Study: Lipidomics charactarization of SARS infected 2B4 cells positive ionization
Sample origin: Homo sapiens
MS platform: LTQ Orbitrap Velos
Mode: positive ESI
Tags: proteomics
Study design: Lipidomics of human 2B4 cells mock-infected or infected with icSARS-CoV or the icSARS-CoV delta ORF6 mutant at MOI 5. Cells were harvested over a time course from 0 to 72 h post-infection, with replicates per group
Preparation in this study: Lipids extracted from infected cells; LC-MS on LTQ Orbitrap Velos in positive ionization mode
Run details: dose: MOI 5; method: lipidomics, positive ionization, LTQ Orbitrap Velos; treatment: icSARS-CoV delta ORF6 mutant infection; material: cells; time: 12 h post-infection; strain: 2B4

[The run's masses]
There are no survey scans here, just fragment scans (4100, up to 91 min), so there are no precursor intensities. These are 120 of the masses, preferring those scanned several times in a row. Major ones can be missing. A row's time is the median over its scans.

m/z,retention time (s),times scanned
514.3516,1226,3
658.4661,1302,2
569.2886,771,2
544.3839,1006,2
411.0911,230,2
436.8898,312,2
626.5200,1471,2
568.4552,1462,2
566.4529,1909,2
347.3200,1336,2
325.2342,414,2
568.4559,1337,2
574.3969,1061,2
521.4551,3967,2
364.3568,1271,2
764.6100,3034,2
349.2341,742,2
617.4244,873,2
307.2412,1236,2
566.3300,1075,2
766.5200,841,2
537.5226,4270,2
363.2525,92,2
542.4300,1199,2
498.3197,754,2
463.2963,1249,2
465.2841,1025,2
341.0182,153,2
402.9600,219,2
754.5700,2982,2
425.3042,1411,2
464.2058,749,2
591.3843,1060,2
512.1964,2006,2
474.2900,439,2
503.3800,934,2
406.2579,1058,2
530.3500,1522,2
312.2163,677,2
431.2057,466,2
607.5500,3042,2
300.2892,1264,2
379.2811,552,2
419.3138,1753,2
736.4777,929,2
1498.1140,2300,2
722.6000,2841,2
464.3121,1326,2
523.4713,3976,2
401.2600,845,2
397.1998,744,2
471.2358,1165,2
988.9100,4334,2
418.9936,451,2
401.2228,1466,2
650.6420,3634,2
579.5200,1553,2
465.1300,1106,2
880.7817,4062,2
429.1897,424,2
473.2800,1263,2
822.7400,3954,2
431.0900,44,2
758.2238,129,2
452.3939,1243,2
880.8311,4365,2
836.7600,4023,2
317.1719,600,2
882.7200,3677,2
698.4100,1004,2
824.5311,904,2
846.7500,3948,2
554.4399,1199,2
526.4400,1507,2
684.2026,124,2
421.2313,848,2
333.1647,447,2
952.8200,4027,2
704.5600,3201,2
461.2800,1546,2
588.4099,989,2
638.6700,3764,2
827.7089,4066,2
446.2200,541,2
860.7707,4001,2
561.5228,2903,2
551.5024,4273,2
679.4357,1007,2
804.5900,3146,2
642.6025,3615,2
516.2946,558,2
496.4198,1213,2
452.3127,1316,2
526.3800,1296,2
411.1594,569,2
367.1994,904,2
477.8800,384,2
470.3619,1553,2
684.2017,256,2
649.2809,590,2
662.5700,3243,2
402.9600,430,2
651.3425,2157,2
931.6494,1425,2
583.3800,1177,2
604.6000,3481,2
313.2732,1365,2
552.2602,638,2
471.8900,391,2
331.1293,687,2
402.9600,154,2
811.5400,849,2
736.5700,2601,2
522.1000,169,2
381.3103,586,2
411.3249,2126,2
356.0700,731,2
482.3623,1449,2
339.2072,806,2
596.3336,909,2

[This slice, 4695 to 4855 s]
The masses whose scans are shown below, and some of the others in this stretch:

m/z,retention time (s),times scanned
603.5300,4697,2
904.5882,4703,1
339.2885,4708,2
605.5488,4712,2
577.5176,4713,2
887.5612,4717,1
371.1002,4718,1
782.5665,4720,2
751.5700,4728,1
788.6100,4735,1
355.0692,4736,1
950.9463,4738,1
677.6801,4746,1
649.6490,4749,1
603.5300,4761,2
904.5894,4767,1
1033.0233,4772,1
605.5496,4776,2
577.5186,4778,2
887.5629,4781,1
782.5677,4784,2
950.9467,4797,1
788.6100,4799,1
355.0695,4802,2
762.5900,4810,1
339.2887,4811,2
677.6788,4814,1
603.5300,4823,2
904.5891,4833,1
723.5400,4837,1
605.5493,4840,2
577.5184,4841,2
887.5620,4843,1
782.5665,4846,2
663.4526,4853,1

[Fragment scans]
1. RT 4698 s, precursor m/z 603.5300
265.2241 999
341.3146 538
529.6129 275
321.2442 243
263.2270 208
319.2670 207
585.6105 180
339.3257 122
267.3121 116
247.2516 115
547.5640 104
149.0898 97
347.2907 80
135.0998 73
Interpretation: Ion formula C39H71O4+; adduct and structure open. A better scan would help confirm this. Much of the strong signal is not assigned to this ion.

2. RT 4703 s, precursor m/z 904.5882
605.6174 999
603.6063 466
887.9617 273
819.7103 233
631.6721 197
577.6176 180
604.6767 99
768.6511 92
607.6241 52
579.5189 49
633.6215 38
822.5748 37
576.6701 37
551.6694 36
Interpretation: Assigned product ions: 631.6721 C44H87O+, 603.6063 C41H79O2+. Tentatively the lipid PI 38:4 (C47H83O13P, [M+NH4]+).

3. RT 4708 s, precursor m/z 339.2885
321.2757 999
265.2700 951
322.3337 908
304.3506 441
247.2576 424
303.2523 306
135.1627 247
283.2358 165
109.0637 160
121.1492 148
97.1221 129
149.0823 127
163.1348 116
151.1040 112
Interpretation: Ion formula C21H39O3+; adduct and structure open. A better scan would help confirm this. Much of the strong signal is not assigned to this ion.

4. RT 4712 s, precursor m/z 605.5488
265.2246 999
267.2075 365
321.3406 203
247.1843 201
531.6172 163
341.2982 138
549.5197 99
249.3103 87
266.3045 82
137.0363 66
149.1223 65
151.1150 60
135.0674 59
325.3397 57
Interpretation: Best ion formula, uncertain: C39H73O4+. Much of the strong signal is not assigned to this ion.

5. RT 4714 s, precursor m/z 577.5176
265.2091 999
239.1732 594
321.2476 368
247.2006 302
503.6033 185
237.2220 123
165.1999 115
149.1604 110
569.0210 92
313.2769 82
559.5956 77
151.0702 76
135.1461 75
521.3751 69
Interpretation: Ion formula C37H69O4+; adduct and structure open. A better scan would help confirm this. Much of the strong signal is not assigned to this ion.

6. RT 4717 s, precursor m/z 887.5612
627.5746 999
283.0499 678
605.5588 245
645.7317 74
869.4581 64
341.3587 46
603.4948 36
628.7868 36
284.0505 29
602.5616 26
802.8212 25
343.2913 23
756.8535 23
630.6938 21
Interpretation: Best ion formula, uncertain: C47H84O13P+. A better scan would help confirm this.

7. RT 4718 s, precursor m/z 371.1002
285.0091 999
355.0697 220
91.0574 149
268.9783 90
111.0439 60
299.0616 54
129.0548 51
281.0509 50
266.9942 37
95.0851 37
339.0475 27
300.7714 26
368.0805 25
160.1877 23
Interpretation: Fragments with one fitting formula: 129.0548 C6H9O3+, 111.0439 C6H7O2+.

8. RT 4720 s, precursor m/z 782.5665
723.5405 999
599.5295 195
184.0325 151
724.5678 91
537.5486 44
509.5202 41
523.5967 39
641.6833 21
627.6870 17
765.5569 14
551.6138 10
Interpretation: Best ion formula, uncertain: C42H82NNaO8P+. A better scan would help confirm this. Much of the strong signal is not assigned to this ion.

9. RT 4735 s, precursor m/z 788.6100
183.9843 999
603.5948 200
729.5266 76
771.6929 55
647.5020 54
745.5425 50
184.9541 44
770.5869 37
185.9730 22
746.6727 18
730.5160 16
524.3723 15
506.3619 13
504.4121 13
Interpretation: Best ion formula, uncertain: C44H87NO8P+. A better scan would help confirm this. Much of the strong signal is not assigned to this ion.

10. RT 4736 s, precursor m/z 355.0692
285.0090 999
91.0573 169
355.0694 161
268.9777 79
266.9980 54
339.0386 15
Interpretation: Reads as siloxane background ion.

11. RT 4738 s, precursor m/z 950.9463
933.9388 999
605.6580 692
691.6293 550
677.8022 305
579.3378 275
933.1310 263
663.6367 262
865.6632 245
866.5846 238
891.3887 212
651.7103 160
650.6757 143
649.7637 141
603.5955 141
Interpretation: Best ion formula, uncertain: C61H124NO5+. A better scan would help confirm this.

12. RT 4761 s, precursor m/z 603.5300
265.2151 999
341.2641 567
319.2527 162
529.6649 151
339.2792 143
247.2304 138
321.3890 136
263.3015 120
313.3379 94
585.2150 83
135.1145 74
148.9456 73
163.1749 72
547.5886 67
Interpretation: Best ion formula, uncertain: C39H71O4+. A better scan would help confirm this.

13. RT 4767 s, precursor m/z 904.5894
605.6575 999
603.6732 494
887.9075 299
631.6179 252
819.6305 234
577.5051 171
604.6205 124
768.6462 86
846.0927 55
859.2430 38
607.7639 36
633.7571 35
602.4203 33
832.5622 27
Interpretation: Best ion formula, uncertain: C47H87NO13P+.

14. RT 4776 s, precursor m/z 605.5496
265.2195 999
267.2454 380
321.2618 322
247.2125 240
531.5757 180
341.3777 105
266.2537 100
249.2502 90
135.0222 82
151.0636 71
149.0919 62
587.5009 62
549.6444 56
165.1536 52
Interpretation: Best ion formula, uncertain: C39H73O4+.

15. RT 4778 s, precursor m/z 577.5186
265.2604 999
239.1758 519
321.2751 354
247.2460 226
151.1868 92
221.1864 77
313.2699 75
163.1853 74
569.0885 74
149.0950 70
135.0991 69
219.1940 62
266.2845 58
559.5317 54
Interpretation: Ion formula C37H69O4+; adduct and structure open. A better scan would help confirm this. Much of the strong signal is not assigned to this ion.

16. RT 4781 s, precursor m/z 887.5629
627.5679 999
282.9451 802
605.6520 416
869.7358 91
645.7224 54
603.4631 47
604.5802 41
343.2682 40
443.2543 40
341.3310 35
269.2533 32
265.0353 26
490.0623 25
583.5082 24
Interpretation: Likely formula C45H85O13P ([M+Na]+, ion C45H85NaO13P+). Class: Glycerophospholipids. A better scan would help confirm this.

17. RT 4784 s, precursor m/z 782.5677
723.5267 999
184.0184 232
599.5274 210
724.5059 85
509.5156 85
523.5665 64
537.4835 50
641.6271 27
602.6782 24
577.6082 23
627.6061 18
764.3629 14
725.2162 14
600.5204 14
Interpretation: Tentatively the lipid PC 34:1 (C42H82NO8P, [M+Na]+). A better scan would help confirm this.

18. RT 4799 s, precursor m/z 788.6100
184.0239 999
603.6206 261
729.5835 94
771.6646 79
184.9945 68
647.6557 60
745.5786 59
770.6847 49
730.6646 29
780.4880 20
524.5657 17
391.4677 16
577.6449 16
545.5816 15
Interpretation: Tentatively the lipid PC 36:1 (C44H86NO8P, [M+H]+). A better scan would help confirm this.

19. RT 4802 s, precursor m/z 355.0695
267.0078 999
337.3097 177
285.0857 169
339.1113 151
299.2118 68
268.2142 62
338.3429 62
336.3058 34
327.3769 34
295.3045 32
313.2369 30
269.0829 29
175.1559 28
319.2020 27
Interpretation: Reads as siloxane background ion. A better scan would help confirm this.

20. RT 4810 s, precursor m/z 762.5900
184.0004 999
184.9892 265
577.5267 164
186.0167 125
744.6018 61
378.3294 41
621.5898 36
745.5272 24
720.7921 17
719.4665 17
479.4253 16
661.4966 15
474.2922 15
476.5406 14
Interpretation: Best ion formula, uncertain: C44H81N3O5P+. Another ion of the same compound would help confirm this.

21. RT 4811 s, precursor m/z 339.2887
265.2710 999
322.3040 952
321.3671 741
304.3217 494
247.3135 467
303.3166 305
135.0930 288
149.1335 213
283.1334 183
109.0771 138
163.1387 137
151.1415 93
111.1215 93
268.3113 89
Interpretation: Ion formula C21H39O3+; adduct and structure open. A better scan would help confirm this. Much of the strong signal is not assigned to this ion.

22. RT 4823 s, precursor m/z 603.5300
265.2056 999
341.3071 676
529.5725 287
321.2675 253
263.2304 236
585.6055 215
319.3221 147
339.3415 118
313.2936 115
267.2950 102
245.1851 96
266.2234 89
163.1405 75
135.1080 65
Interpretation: Ion formula C39H71O4+; adduct and structure open. A better scan would help confirm this. Much of the strong signal is not assigned to this ion.

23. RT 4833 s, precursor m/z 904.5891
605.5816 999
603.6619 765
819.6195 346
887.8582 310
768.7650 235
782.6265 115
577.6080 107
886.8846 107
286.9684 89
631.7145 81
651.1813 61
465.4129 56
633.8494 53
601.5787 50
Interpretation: Best ion formula, uncertain: C47H87NO13P+.

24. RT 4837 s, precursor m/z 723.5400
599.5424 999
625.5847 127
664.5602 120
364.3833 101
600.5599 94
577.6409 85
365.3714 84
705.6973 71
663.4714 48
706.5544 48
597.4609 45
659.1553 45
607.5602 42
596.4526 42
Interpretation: Candidate ion formulas, none certain: C39H77N2NaO6P+, score 0.09.

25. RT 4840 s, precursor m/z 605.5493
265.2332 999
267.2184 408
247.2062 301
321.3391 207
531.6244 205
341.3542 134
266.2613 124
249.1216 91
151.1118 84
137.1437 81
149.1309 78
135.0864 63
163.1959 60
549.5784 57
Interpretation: Best ion formula, uncertain: C39H73O4+.

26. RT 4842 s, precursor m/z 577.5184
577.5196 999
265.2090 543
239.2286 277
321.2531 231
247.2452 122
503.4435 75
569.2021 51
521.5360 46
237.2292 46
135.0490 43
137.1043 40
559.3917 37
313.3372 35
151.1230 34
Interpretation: Ion formula C37H69O4+; adduct and structure open. A better scan would help confirm this. Much of the strong signal is not assigned to this ion.

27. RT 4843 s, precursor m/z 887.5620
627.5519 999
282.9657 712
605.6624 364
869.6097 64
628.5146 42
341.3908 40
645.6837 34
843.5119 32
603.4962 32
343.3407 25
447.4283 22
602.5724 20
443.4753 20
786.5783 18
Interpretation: Best ion formula, uncertain: C47H84O13P+. A better scan would help confirm this.

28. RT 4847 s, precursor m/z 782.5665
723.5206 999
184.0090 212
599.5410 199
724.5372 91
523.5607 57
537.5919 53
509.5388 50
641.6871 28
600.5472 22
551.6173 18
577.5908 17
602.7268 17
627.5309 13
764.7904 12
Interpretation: Ion formula C42H82NNaO8P+; adduct and structure open. A better scan would help confirm this.

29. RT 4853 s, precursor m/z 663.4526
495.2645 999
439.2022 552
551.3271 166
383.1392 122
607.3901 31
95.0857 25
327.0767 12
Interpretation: Likely Tris(2,4-di-tert-butylphenyl)phosphate, CC(C)(C)c1ccc(OP(=O)(Oc2ccc(C(C)(C)C)cc2C(C)(C)C)Oc2ccc(C(C)(C)C)cc2C(C)(C)C)c(C(C)(C)C)c1 or a close isomer (C42H63O4P, [M+H]+). Class: Organic phosphoric acids and derivatives.
Chance of each structure for C42H63O4P [M+H]+: Tris(2,4-di-tert-butylphenyl)phosphate, CC(C)(C)c1ccc(OP(=O)(Oc2ccc(C(C)(C)C)cc2C(C)(C)C)Oc2ccc(C(C)(C)C)cc2C(C)(C)C)c(C(C)(C)C)c1 0.43; tris(3,5-ditert-butylphenyl) phosphate, CC(C)(C)c1cc(OP(=O)(Oc2cc(C(C)(C)C)cc(C(C)(C)C)c2)Oc2cc(C(C)(C)C)cc(C(C)(C)C)c2)cc(C(C)(C)C)c1 0.03; none of these 0.54

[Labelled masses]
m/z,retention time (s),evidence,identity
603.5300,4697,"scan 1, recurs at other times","probably C39H71O4+ (the spectrum may be mixed) (perhaps background, or a peak's tail)"
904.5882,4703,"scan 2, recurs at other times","tentatively PI 38:4, C47H83O13P [M+NH4]+ (perhaps background, or a peak's tail)"
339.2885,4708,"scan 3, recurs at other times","probably C21H39O3+ (the spectrum may be mixed) (perhaps background, or a peak's tail)"
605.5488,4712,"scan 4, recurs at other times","tentatively C39H73O4+ (the spectrum may be mixed) (perhaps background, or a peak's tail)"
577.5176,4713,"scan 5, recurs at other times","probably C37H69O4+ (the spectrum may be mixed) (perhaps background, or a peak's tail)"
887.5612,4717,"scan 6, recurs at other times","tentatively C47H84O13P+ (perhaps background, or a peak's tail)"
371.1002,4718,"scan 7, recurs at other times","not assigned (perhaps background, or a peak's tail)"
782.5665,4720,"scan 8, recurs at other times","tentatively C42H82NNaO8P+ (the spectrum may be mixed) (perhaps background, or a peak's tail)"
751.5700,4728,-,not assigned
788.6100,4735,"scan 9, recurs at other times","tentatively C44H87NO8P+ (the spectrum may be mixed) (perhaps background, or a peak's tail)"
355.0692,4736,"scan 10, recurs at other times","probably a siloxane background ion (perhaps background, or a peak's tail)"
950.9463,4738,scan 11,tentatively C61H124NO5+
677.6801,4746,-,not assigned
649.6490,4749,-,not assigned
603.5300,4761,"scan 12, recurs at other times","tentatively C39H71O4+ (perhaps background, or a peak's tail)"
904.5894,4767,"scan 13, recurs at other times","tentatively C47H87NO13P+ (perhaps background, or a peak's tail)"
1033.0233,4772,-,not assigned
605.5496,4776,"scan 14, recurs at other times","tentatively C39H73O4+ (perhaps background, or a peak's tail)"
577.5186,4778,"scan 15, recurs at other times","probably C37H69O4+ (the spectrum may be mixed) (perhaps background, or a peak's tail)"
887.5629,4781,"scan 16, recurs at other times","probably C45H85O13P [M+Na]+ (perhaps background, or a peak's tail)"
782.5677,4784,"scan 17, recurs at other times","tentatively PC 34:1, C42H82NO8P [M+Na]+ (perhaps background, or a peak's tail)"
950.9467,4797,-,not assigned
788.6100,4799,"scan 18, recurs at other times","tentatively PC 36:1, C44H86NO8P [M+H]+ (perhaps background, or a peak's tail)"
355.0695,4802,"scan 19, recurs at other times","probably a siloxane background ion (perhaps background, or a peak's tail)"
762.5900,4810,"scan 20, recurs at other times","tentatively C44H81N3O5P+ (perhaps background, or a peak's tail)"
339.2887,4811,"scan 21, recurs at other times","probably C21H39O3+ (the spectrum may be mixed) (perhaps background, or a peak's tail)"
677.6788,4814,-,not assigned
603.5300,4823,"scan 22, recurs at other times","probably C39H71O4+ (the spectrum may be mixed) (perhaps background, or a peak's tail)"
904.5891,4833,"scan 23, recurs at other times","tentatively C47H87NO13P+ (perhaps background, or a peak's tail)"
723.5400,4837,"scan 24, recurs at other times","not assigned (perhaps background, or a peak's tail)"
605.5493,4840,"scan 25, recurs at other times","tentatively C39H73O4+ (perhaps background, or a peak's tail)"
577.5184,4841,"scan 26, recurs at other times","probably C37H69O4+ (the spectrum may be mixed) (perhaps background, or a peak's tail)"
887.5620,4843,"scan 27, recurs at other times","tentatively C47H84O13P+ (perhaps background, or a peak's tail)"
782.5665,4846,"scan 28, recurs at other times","probably C42H82NNaO8P+ (perhaps background, or a peak's tail)"
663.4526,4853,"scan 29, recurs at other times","likely Tris(2,4-di-tert-butylphenyl)phosphate or an isomer, C42H63O4P [M+H]+, usually a lab contaminant (perhaps background, or a peak's tail)"